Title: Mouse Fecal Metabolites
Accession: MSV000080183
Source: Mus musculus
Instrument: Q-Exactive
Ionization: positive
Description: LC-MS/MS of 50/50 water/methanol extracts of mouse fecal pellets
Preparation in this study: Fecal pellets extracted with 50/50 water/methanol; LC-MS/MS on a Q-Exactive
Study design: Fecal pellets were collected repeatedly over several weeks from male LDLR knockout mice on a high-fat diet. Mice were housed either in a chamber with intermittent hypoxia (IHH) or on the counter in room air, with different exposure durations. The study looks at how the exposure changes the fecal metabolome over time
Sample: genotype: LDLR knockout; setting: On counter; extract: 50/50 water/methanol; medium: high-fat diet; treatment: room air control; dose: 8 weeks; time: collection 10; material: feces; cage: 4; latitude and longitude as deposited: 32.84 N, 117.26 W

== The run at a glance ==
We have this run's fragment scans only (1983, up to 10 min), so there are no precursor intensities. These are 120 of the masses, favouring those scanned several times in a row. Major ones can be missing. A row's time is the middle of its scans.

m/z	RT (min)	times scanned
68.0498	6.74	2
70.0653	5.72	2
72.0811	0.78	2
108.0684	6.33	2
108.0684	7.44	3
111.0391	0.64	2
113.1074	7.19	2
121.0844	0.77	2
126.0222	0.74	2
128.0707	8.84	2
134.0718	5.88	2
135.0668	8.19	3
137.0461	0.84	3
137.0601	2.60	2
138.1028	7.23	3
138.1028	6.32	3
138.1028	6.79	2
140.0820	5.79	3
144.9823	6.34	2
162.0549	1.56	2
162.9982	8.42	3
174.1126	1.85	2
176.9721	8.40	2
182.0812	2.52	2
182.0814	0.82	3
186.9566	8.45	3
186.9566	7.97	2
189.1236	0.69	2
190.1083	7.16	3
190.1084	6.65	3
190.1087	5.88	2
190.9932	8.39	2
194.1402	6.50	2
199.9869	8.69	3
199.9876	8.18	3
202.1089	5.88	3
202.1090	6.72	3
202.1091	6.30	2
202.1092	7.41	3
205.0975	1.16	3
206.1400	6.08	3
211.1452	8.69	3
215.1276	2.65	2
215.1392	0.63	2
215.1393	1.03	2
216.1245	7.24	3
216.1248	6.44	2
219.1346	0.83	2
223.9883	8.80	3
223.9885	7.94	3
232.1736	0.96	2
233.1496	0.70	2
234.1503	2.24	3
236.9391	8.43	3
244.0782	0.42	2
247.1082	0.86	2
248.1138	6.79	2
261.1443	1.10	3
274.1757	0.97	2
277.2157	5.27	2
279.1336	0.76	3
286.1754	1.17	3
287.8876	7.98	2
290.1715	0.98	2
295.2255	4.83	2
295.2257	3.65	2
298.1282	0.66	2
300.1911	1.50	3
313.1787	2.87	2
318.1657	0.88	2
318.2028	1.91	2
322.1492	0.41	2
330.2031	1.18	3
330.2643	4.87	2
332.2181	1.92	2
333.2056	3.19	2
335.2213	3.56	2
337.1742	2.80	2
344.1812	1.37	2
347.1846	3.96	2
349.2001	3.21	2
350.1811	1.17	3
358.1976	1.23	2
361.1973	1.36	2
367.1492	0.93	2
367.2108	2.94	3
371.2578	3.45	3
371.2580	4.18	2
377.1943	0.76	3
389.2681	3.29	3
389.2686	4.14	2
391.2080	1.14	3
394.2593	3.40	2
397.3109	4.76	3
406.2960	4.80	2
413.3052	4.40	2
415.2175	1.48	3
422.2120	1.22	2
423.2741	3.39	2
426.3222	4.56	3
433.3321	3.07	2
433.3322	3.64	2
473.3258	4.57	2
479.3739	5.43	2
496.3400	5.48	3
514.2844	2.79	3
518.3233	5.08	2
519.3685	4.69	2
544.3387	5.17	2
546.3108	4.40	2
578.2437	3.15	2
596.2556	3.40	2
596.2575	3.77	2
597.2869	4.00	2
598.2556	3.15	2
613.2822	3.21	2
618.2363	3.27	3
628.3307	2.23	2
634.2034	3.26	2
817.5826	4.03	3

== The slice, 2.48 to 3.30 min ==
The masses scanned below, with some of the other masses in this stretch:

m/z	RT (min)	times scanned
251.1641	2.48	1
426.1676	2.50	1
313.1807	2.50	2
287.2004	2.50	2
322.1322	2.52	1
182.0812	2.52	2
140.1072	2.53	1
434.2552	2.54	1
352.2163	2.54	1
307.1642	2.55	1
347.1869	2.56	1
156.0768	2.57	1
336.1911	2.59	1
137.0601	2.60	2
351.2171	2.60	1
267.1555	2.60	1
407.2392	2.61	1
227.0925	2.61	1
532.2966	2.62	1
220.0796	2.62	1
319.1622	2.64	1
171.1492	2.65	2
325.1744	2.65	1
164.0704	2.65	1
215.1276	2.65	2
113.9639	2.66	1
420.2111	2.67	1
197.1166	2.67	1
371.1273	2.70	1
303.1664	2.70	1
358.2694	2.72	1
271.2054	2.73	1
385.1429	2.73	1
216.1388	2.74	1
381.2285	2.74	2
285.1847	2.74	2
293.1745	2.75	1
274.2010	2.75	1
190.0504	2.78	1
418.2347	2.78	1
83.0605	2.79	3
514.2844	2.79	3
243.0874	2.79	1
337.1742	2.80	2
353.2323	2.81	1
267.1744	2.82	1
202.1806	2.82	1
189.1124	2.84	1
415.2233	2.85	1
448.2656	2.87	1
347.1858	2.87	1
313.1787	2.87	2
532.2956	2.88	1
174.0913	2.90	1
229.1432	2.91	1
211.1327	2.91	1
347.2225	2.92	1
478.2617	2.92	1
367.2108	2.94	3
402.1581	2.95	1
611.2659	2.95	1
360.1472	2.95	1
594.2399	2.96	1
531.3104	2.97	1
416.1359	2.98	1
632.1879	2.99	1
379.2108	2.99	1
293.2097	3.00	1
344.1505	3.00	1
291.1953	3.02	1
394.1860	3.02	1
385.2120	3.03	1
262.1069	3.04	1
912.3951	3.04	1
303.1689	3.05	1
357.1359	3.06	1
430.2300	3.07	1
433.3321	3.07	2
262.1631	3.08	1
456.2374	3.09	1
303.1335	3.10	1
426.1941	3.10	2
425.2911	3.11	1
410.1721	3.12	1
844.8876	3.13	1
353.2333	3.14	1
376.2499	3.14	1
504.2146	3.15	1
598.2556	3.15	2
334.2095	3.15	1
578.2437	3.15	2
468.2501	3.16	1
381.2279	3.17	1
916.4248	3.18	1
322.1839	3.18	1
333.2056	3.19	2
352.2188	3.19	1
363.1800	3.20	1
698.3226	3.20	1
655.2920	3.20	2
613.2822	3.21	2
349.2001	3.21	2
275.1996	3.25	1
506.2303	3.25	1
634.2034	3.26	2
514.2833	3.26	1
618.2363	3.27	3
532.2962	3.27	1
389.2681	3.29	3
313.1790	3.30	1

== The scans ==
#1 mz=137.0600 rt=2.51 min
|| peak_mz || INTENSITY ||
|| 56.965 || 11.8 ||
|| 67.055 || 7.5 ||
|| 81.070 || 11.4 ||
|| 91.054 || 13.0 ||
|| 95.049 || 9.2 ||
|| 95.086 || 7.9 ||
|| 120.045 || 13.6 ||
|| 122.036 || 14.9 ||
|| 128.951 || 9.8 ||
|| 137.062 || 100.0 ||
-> Precursor loses C2H2O to 95.049, CH2O2 to 91.054. Fragments with one fitting formula: 91.054 C7H7+, 81.070 C6H9+, 67.055 C5H7+. Often a marker: 91.054 (benzyl or tropylium); isomers are possible. No confident formula. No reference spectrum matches.

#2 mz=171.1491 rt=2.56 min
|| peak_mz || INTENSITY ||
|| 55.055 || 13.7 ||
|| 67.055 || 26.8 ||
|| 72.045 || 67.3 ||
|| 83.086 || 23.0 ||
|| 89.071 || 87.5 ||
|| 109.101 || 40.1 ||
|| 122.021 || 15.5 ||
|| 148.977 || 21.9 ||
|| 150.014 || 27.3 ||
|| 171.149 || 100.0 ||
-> Tentatively 3-Cyclohexyl-1,1-dimethylurea, CN(C)C(=O)NC1CCCCC1 (C9H18N2O, [M+H]+). (p = 0.61).
Possible structures for C9H18N2O [M+H]+ (probability):
3-Cyclohexyl-1,1-dimethylurea, CN(C)C(=O)NC1CCCCC1: 61%
not listed: 39%

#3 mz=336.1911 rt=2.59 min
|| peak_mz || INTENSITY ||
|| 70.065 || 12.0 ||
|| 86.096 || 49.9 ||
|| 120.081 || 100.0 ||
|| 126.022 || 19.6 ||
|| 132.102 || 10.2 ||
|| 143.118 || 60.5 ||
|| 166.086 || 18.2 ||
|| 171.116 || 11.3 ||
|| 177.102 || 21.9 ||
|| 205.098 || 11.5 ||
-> Tentatively Gly-Leu-Phe, CC(C)CC(NC(=O)CN)C(=O)NC(Cc1ccccc1)C(=O)O or a related isomer (C17H25N3O4, [M+H]+). (p = 0.51).
Possible structures for C17H25N3O4 [M+H]+ (probability):
Gly-Leu-Phe, CC(C)CC(NC(=O)CN)C(=O)NC(Cc1ccccc1)C(=O)O: 29%
Gly-Phe-Leu, CC(C)CC(NC(=O)C(Cc1ccccc1)NC(=O)CN)C(=O)O: 5%
Gly-Phe-Ile, CCC(C)C(NC(=O)C(Cc1ccccc1)NC(=O)CN)C(=O)O: 5%
Gly-Ile-Phe, CCC(C)C(NC(=O)CN)C(=O)NC(Cc1ccccc1)C(=O)O: 5%
not listed: 56%

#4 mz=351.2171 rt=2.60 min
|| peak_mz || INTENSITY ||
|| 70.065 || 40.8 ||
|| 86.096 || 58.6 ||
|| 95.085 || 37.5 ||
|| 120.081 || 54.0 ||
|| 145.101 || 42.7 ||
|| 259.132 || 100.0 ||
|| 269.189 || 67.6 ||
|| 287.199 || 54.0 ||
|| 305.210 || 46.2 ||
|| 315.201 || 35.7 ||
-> Precursor loses CH2O2 to 305.210. Fragments with one fitting formula: 145.101 C11H13+, 120.081 C8H10N+, 95.085 C7H11+, 86.096 C5H12N+, 70.065 C4H8N+. Often a marker: 120.081 (phenylalanine immonium), 86.096 (leucine or isoleucine immonium), 70.065 (proline immonium); isomers are possible. No confident formula. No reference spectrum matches.

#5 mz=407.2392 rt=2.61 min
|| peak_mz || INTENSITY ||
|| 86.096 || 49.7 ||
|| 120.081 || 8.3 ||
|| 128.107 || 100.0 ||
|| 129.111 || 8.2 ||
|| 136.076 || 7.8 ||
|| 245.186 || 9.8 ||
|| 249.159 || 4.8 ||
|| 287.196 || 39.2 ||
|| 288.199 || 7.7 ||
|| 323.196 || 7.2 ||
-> Fragments with one fitting formula: 120.081 C8H10N+, 86.096 C5H12N+. Often a marker: 86.096 (leucine or isoleucine immonium); isomers are possible. Formula candidates: C18H35N2O8+ 0.17. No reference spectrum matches.

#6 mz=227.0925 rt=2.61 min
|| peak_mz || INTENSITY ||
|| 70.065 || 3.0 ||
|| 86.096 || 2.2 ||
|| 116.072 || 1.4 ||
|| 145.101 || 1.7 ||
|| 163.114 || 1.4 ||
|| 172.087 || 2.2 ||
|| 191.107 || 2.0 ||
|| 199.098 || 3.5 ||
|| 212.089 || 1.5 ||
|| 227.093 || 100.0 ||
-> Precursor loses CO to 199.098. Fragments with one fitting formula: 86.096 C5H12N+, 70.065 C4H8N+. Often a marker: 86.096 (leucine or isoleucine immonium), 70.065 (proline immonium); isomers are possible. No confident formula. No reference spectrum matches.

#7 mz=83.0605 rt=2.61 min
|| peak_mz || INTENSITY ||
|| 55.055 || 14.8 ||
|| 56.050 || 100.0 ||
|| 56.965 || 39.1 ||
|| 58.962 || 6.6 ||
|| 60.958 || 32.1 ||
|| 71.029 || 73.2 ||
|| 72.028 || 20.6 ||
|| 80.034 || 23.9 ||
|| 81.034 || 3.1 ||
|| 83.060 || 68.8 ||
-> Precursor loses HCN to 56.050. Composition C4H7N2+; not identified further. This scan alone may not settle the call.

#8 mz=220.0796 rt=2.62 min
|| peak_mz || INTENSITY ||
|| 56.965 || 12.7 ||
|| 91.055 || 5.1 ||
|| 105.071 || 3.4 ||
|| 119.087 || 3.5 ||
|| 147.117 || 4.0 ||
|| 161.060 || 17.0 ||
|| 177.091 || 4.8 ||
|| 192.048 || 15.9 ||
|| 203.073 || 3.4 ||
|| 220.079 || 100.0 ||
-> Precursor loses C2H4 to 192.048. Fragments with one fitting formula: 105.071 C8H9+, 91.055 C7H7+. Often a marker: 91.055 (benzyl or tropylium); isomers are possible. No confident formula. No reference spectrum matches.

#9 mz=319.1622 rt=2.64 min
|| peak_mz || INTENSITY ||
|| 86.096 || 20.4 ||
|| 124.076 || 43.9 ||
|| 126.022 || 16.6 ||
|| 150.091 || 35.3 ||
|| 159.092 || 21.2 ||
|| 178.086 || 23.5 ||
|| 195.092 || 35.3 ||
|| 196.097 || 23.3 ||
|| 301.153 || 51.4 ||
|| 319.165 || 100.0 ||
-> Precursor loses H2O to 301.153. Ion formula probably C15H24N2NaO4+. This ion alone may not settle the call. (p = 0.80)

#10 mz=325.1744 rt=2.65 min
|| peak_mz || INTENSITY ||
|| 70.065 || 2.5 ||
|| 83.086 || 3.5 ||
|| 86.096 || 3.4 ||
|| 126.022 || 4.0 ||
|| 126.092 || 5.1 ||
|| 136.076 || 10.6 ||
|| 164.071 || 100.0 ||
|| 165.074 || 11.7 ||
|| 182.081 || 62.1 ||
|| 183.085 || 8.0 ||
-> Ion formula probably C16H25N2O5+. The call may need more than this one scan. (p = 0.57)

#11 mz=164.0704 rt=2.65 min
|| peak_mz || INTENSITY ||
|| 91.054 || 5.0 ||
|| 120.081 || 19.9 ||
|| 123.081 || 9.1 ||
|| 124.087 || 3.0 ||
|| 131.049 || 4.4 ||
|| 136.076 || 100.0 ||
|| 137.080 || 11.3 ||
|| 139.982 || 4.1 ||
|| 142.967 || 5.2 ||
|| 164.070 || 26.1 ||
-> Precursor loses CO to 136.076, CO2 to 120.081. Tentatively Tyrosine, NC(Cc1ccc(O)cc1)C(=O)O or a related isomer (C9H11NO3, [M+H-H2O]+). (p = 0.57).
Possible structures for C9H11NO3 [M+H-H2O]+ (probability):
Tyrosine, NC(Cc1ccc(O)cc1)C(=O)O: 7%
3-Hydroxyphenylalanine, NC(Cc1cccc(O)c1)C(=O)O: 3%
not listed: 90%

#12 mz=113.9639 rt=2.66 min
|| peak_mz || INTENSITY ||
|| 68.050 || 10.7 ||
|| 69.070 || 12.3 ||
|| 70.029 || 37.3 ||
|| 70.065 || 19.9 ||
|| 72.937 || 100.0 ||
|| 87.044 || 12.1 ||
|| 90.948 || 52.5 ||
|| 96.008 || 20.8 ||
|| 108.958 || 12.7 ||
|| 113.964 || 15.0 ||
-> Probably not a sample metabolite as such: iron adduct ion, FeC2H4NO+. (p = 0.97)

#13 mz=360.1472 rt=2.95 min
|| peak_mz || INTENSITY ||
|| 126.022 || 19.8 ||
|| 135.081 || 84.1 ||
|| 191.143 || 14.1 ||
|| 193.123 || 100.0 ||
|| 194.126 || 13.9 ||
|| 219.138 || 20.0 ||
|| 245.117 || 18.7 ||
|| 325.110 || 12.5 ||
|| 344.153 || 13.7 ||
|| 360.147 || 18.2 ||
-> Precursor loses H2O + NH3 to 325.110. Ion C16H26NO6S+, likely [M+H]+ of C16H25NO6S; structure open. This scan alone may not settle the call. (p = 0.74).
Possible structures for C16H25NO6S [M+H]+ (probability):
COc1cc(CCCCCCC(=O)NCCS(=O)(=O)O)ccc1O (in silico): 14%
not listed: 86%

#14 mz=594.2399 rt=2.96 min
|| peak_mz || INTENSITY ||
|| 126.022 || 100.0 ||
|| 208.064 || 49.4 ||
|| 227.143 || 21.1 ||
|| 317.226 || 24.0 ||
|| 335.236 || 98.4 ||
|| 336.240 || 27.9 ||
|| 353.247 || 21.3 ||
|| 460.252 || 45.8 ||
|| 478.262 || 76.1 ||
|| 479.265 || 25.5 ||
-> Ion C26H44NO10S2+, likely [M+H]+ of C26H43NO10S2; structure open. (p = 0.75) Class: Steroids and steroid derivatives.

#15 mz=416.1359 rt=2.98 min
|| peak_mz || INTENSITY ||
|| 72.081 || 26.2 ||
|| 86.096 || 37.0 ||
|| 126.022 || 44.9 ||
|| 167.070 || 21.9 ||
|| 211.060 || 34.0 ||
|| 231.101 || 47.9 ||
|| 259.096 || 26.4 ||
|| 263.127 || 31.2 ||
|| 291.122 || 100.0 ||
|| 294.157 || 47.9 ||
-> Ion C18H26NO8S+, likely [M+H]+ of C18H25NO8S; structure open. (p = 0.77).
Possible structures for C18H25NO8S [M+H]+ (probability):
COC1=C(OC)C(=O)C(CC=C(C)CCC(=O)NCCS(=O)(=O)O)=C(C)C1=O (in silico): 21%
not listed: 79%

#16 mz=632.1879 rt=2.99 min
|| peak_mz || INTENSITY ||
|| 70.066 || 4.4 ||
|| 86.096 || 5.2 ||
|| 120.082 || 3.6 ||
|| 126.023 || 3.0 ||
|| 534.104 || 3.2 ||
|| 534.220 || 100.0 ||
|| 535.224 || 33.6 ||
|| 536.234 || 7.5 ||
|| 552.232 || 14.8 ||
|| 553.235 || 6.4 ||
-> Precursor loses SO3 to 552.232. Fragments with one fitting formula: 86.096 C5H12N+. No confident formula. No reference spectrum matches.

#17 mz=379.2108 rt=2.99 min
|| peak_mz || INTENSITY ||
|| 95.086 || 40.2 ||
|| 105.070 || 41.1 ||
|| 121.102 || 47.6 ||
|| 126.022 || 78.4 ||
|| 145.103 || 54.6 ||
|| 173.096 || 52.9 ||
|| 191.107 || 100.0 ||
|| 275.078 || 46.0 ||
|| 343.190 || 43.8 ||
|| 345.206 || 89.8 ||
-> Precursor loses 2 H2O to 343.190. Fragments with one fitting formula: 121.102 C9H13+, 105.070 C8H9+, 95.086 C7H11+. No confident formula. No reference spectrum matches.

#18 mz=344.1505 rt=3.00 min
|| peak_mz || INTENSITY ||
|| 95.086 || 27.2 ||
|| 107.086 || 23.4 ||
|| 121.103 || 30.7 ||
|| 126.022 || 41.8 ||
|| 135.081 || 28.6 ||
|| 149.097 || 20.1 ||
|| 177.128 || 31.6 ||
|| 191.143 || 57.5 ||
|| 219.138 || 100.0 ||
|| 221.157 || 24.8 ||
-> Ion C16H26NO5S+, likely [M+H]+ of C16H25NO5S; structure open. (p = 0.84)

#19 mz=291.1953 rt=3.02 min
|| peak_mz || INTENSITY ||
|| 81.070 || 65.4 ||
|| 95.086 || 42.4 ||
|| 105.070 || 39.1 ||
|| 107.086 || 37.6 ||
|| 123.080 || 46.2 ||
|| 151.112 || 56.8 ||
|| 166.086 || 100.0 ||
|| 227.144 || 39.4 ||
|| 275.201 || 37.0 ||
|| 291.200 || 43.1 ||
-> Composition C18H27O3+; not identified further. (p = 1.00)

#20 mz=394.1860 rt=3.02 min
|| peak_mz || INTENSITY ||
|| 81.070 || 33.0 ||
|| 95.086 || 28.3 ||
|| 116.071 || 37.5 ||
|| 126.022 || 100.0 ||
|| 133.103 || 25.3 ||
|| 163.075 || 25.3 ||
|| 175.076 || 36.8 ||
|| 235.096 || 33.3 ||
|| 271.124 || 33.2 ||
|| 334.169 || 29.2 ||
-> Fragments with one fitting formula: 116.071 C5H10NO2+, 95.086 C7H11+, 81.070 C6H9+. No confident formula. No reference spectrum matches.

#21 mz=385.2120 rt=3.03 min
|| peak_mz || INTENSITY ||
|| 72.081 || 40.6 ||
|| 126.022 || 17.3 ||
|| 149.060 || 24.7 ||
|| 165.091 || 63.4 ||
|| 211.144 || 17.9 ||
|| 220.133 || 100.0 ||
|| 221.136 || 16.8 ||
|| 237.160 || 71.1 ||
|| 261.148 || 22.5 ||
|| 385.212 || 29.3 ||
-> Ion formula probably C22H29N2O4+. (p = 0.78)

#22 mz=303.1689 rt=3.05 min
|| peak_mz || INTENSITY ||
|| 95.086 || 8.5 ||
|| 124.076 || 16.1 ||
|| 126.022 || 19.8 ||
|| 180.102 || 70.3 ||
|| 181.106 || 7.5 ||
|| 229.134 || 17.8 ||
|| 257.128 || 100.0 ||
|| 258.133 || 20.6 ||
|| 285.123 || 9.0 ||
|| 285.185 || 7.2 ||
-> Precursor loses C2H6O to 257.128. Ion formula probably C17H23N2O3+. This scan alone may not settle the call. (p = 0.60)

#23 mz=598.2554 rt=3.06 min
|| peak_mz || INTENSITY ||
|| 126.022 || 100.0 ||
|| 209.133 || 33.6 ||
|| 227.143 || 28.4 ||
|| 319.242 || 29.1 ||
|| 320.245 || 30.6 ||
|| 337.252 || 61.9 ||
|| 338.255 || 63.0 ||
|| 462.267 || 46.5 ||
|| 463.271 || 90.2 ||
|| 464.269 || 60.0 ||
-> No confident formula. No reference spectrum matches.

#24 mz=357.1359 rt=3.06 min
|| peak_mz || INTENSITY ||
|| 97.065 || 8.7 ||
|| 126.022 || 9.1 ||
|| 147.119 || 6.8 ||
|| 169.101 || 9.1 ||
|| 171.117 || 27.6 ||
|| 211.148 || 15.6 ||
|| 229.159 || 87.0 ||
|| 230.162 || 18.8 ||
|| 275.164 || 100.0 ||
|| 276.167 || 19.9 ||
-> Fragments with one fitting formula: 171.117 C13H15+, 169.101 C13H13+. No confident formula. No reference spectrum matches.

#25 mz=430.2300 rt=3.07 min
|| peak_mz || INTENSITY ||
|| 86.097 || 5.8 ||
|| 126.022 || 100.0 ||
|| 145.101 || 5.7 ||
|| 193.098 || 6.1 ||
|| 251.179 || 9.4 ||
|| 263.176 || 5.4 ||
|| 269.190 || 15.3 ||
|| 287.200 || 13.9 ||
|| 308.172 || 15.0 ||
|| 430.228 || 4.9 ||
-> Fragments with one fitting formula: 145.101 C11H13+, 86.097 C5H12N+. No confident formula. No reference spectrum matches.

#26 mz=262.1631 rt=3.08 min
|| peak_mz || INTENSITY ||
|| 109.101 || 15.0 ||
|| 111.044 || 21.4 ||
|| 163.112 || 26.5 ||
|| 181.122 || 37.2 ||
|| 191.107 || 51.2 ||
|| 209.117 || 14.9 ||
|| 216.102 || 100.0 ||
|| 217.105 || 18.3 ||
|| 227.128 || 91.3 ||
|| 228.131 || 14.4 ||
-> Ion C12H24NO5+, likely [M+NH4]+ of C12H20O5; structure open. (p = 0.94)

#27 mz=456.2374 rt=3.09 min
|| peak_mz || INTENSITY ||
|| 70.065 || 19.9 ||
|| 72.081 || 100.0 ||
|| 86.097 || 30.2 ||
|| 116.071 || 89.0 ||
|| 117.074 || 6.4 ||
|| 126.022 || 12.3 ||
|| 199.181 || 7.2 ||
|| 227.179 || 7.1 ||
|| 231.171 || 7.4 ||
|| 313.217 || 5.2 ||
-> Fragments with one fitting formula: 116.071 C5H10NO2+, 86.097 C5H12N+, 72.081 C4H10N+, 70.065 C4H8N+. Often a marker: 86.097 (leucine or isoleucine immonium), 70.065 (proline immonium); isomers are possible. No confident formula. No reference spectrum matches.

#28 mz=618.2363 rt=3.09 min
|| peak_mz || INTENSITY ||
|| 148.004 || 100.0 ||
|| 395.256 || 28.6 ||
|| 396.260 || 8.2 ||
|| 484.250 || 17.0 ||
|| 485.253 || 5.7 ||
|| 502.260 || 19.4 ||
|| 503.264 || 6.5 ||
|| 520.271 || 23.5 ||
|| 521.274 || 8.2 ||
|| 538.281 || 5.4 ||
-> Tentatively 3-Sulfocholyltaurine, CC(CCC(=O)NCCS(=O)(=O)O)C1CCC2C3C(O)CC4CC(OS(=O)(=O)O)CCC4(C)C3CC(O)C12C or a related isomer (C26H45NO10S2, [M+Na]+). (p = 0.52). Class: Steroids and steroid derivatives.
Possible structures for C26H45NO10S2 [M+Na]+ (probability):
3-Sulfocholyltaurine, CC(CCC(=O)NCCS(=O)(=O)O)C1CCC2C3C(O)CC4CC(OS(=O)(=O)O)CCC4(C)C3CC(O)C12C: 14%
CC(CCC(=O)NCCS(=O)(=O)O)C1CCC2C3C(OS(=O)(=O)O)CC4CC(O)CCC4(C)C3CC(O)C12C: 9%
CC(CCC(=O)NCCS(=O)(=O)O)C1CCC2C3C(OS(=O)(=O)O)C(O)C4CC(O)CCC4(C)C3CCC12C: 7%
not listed: 70%

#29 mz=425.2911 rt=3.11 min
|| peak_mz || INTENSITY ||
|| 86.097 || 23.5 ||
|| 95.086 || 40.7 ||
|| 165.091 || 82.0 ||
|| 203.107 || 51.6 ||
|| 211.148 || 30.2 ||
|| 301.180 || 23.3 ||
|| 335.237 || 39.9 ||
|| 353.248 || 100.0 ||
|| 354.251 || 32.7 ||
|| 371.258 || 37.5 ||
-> Precursor loses 3 H2O to 371.258. Fragments with one fitting formula: 95.086 C7H11+, 86.097 C5H12N+. Often a marker: 86.097 (leucine or isoleucine immonium); isomers are possible. No confident formula. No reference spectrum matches.

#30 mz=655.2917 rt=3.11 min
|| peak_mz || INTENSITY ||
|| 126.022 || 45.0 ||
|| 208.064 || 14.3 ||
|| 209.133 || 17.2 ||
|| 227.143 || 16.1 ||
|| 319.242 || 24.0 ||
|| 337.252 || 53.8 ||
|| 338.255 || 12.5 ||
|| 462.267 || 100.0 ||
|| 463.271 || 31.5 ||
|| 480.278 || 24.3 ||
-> Ion C28H51N2O11S2+, likely [M+NH4]+ of C28H47NO11S2; structure open. (p = 0.75)

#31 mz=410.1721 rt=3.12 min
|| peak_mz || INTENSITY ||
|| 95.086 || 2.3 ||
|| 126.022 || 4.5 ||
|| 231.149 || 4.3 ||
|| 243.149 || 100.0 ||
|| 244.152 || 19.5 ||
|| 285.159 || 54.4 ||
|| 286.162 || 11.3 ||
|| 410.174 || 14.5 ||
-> Ion formula probably C19H28N3O5S+. (p = 0.58)

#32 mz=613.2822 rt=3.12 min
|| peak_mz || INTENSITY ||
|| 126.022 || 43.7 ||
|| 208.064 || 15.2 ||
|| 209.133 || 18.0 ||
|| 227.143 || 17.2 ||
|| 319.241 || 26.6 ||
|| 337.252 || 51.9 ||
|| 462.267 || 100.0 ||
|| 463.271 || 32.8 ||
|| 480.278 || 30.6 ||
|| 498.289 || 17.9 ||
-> Comes out with scan 28, and together they fit one molecule, C26H45NO10S2, as [M+Na]+ there and [M+NH4]+ here. Tentatively 3-Sulfocholyltaurine, CC(CCC(=O)NCCS(=O)(=O)O)C1CCC2C3C(O)CC4CC(OS(=O)(=O)O)CCC4(C)C3CC(O)C12C or a related isomer (C26H45NO10S2, [M+NH4]+). (p = 0.52).
Possible structures for C26H45NO10S2 [M+NH4]+ (probability):
3-Sulfocholyltaurine, CC(CCC(=O)NCCS(=O)(=O)O)C1CCC2C3C(O)CC4CC(OS(=O)(=O)O)CCC4(C)C3CC(O)C12C: 28%
CC(CCC(=O)NCCS(=O)(=O)O)C1CCC2C3C(OS(=O)(=O)O)CC4CC(O)CCC4(C)C3CC(O)C12C: 14%
CC(CCC(=O)NCCS(=O)(=O)O)C1CCC2C3C(O)CC4CC(O)CCC4(C)C3CC(OS(=O)(=O)O)C12C (in silico): 3%
not listed: 55%

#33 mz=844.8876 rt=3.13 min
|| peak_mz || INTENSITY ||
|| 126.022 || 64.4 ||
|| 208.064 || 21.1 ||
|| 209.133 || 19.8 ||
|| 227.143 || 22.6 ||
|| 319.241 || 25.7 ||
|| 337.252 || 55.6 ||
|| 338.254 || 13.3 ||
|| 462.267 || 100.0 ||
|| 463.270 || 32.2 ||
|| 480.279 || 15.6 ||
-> No confident formula. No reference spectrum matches.

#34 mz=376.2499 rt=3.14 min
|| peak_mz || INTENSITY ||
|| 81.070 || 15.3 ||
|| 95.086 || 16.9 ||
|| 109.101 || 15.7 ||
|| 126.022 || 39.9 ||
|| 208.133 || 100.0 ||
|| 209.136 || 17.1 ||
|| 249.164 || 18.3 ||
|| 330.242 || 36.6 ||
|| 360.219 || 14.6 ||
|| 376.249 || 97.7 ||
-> Ion formula probably C22H34NO4+. This scan alone may not settle the call. (p = 0.75)

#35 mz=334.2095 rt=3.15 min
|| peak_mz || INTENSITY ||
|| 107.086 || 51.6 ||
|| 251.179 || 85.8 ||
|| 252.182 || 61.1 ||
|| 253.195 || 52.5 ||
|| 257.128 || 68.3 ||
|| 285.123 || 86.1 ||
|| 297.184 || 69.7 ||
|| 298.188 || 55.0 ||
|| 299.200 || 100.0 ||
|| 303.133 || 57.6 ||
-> Precursor loses 2 H2O to 298.188. Composition C20H29O4+; not identified further. The selected precursor is its M+1 isotope peak. (p = 0.97)

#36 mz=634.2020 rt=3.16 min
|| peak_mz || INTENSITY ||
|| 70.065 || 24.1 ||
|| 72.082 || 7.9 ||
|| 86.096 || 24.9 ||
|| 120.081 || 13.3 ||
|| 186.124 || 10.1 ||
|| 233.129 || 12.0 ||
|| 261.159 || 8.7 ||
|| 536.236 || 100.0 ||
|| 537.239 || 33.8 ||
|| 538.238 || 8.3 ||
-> Fragments with one fitting formula: 120.081 C8H10N+, 86.096 C5H12N+, 72.082 C4H10N+, 70.065 C4H8N+. Often a marker: 86.096 (leucine or isoleucine immonium), 70.065 (proline immonium); isomers are possible. No confident formula. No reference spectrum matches.

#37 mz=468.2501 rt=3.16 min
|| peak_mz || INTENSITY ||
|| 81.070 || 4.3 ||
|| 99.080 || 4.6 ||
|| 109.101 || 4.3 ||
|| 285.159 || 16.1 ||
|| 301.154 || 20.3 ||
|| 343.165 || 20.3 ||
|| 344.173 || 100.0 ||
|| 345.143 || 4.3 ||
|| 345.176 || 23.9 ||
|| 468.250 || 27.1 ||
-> Formula candidates: C26H34N3O5+ 0.42. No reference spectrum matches.

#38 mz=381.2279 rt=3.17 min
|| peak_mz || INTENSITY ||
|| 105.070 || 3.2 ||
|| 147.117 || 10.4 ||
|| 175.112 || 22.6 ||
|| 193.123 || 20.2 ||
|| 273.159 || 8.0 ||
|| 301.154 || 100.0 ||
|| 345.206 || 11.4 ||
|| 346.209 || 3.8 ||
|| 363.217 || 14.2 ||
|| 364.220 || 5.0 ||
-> Precursor loses H2O to 363.217, 2 H2O to 345.206. Composition C21H33O6+; not identified further. This scan alone may not settle the call. Some main peaks are unassigned, so the spectrum may be mixed.

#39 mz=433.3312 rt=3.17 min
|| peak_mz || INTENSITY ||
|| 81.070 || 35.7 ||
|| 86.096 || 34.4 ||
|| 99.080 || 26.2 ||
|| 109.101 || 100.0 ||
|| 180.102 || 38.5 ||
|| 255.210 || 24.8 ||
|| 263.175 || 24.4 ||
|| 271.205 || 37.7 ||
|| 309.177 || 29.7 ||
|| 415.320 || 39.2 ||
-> Precursor loses H2O to 415.320. Fragments with one fitting formula: 109.101 C8H13+, 86.096 C5H12N+, 81.070 C6H9+. Often a marker: 86.096 (leucine or isoleucine immonium); isomers are possible. No confident formula. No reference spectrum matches.

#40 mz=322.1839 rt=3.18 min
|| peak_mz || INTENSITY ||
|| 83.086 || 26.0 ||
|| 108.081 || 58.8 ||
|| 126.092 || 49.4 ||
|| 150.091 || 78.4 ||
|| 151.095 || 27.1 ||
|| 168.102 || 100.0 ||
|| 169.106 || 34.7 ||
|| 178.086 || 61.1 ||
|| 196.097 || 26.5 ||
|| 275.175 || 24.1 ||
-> Ion C17H25N2O4+, likely [M+H]+ of C17H24N2O4; structure open. The selected precursor is its M+1 isotope peak. (p = 0.78)

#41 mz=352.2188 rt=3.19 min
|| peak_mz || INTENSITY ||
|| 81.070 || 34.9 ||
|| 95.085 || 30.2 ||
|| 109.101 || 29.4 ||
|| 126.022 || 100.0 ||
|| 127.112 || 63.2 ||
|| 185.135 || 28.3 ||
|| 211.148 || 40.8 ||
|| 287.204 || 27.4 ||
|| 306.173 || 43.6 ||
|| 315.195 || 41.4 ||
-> Ion formula probably C20H31O5+. The selected precursor is its M+1 isotope peak. (p = 0.74)

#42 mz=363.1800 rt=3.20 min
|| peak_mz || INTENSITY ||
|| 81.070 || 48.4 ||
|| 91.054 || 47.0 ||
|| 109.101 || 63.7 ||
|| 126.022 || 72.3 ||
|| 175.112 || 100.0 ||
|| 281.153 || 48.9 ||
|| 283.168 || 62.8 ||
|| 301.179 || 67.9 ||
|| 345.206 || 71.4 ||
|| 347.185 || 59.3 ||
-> Ion C20H27O6+, likely [M+H]+ of C20H26O6; structure open. (p = 0.85).
Possible structures for C20H26O6 [M+H]+ (probability):
Enmein, C=C1C(=O)C23CC1CCC2C12COC(O)C1C(C)(C)C(O)CC2OC3=O: 19%
C=C1C2CCC3C(C2)(C(=O)OC2CCC4(C)COC5OC(O)C23C54)C1O: 4%
CC1CCC2(C)C(C(=O)O)=CC(=O)CC2C1(C)CCC1=CC(=O)OC1O: 3%
C=C1C2CC3(C(=O)OC4CCC(C)(C)C5C(O)OCC45C3C3OC23)C1O: 3%
not listed: 71%

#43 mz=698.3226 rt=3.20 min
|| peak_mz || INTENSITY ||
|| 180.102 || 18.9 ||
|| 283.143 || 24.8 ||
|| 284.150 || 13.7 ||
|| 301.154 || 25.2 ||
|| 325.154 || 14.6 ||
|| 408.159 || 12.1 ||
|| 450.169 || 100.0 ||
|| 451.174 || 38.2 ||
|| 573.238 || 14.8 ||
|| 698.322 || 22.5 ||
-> Ion C35H48N5O8S+, likely [M+H]+ of C35H47N5O8S; structure open. (p = 0.85) Class: Tetrapyrroles and derivatives.

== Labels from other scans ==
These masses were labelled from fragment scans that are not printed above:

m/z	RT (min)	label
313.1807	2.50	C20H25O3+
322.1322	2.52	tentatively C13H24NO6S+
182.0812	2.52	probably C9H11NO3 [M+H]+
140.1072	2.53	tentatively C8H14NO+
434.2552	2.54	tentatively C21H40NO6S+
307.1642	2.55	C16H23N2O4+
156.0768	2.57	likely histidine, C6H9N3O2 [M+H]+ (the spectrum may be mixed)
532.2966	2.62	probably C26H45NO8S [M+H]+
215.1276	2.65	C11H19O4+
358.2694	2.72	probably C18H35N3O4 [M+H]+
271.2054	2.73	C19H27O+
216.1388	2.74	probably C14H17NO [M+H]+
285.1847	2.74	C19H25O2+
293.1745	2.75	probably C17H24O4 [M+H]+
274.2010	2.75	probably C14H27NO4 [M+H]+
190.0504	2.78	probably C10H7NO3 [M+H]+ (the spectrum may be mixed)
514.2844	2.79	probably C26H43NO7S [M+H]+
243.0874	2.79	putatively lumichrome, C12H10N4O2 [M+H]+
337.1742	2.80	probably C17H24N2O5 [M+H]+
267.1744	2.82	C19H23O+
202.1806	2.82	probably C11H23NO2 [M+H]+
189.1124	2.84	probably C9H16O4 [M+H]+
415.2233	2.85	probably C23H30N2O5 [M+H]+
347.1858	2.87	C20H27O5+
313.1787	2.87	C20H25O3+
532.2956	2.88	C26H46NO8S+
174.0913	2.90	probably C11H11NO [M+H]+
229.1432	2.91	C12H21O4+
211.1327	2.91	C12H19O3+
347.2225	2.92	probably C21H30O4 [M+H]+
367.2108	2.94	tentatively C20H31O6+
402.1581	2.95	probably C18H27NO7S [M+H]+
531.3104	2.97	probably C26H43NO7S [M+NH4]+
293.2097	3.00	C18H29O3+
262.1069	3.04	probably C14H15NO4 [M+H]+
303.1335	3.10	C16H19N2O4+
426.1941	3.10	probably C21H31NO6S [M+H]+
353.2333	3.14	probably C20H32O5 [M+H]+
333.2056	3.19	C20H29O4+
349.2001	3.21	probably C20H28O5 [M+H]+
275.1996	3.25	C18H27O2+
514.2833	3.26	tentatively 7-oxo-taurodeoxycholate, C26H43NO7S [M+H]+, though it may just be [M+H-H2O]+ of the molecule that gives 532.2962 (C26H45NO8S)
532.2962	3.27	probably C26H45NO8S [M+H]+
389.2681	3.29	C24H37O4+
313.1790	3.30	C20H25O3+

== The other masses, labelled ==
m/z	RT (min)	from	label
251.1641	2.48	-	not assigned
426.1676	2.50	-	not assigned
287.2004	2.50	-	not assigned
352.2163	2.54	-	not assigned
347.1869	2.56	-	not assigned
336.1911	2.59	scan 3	tentatively Gly-Leu-Phe or an isomer, C17H25N3O4 [M+H]+
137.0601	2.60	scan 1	not assigned
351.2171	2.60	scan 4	not assigned
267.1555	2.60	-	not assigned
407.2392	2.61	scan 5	not assigned
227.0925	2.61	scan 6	not assigned
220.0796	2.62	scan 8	not assigned
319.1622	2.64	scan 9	tentatively C15H24N2NaO4+
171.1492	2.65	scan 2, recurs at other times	tentatively 3-Cyclohexyl-1,1-dimethylurea, C9H18N2O [M+H]+ (perhaps background, or a peak's tail)
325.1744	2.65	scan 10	tentatively C16H25N2O5+
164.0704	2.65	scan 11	tentatively Tyrosine or an isomer, C9H11NO3 [M+H-H2O]+
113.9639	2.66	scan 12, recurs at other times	probably an iron adduct ion (perhaps background, or a peak's tail)
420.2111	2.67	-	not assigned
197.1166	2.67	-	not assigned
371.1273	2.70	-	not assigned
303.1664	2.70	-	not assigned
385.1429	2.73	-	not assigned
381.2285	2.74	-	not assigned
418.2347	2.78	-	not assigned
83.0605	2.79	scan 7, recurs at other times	probably C4H7N2+ (perhaps background, or a peak's tail)
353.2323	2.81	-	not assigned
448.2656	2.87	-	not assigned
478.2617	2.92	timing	probably [M+H-2H2O]+ of the molecule that gives 531.3104 (C26H43NO7S)
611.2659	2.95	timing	probably [M+NH4]+ of the molecule that gives 594.2399 (C26H43NO10S2)
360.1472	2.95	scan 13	probably C16H25NO6S [M+H]+
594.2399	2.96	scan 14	probably C26H43NO10S2 [M+H]+
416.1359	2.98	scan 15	probably C18H25NO8S [M+H]+
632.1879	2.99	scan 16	not assigned
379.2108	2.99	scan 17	not assigned
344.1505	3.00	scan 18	probably C16H25NO5S [M+H]+
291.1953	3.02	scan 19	C18H27O3+
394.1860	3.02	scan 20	not assigned
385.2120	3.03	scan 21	tentatively C22H29N2O4+
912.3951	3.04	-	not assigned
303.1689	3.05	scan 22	tentatively C17H23N2O3+
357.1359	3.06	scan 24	not assigned
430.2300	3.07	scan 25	not assigned
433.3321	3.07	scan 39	not assigned
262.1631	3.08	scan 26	probably C12H20O5 [M+NH4]+
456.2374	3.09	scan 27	not assigned
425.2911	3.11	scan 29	not assigned
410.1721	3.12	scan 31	tentatively C19H28N3O5S+
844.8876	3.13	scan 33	not assigned
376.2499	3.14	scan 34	tentatively C22H34NO4+
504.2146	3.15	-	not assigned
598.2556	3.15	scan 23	not assigned
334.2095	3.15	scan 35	perhaps an isotope peak of C20H29O4+
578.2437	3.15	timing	probably [M+H-H2O]+ of the molecule that gives 613.2822 (tentatively 3-Sulfocholyltaurine or an isomer)
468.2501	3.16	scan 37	not assigned
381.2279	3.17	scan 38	probably C21H33O6+ (the spectrum may be mixed)
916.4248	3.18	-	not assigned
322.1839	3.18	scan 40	perhaps an isotope peak of C17H25N2O4+
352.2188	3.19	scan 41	perhaps an isotope peak of C20H31O5+
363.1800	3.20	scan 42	probably C20H26O6 [M+H]+
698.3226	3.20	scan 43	probably C35H47N5O8S [M+H]+
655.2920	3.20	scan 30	probably C28H47NO11S2 [M+NH4]+
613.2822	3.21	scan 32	tentatively 3-Sulfocholyltaurine or an isomer, C26H45NO10S2 [M+NH4]+
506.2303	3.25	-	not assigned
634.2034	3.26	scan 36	not assigned
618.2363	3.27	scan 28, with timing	probably [M+Na]+ of the molecule that gives 613.2822 (tentatively 3-Sulfocholyltaurine or an isomer)

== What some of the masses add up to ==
- At 2.96 min, 2 masses probably come from one molecule, C26H43NO10S2: 594.2399 [M+H]+ and 611.2659 [M+NH4]+.
- At 2.97 min, 2 masses probably come from one molecule, C26H43NO7S: 531.3104 [M+NH4]+ and 478.2617 [M+H-2H2O]+.
- At 3.21 min, 3 masses probably come from one molecule, tentatively 3-Sulfocholyltaurine or an isomer (C26H45NO10S2): 613.2822 [M+NH4]+, 618.2363 [M+Na]+ and 578.2437 [M+H-H2O]+.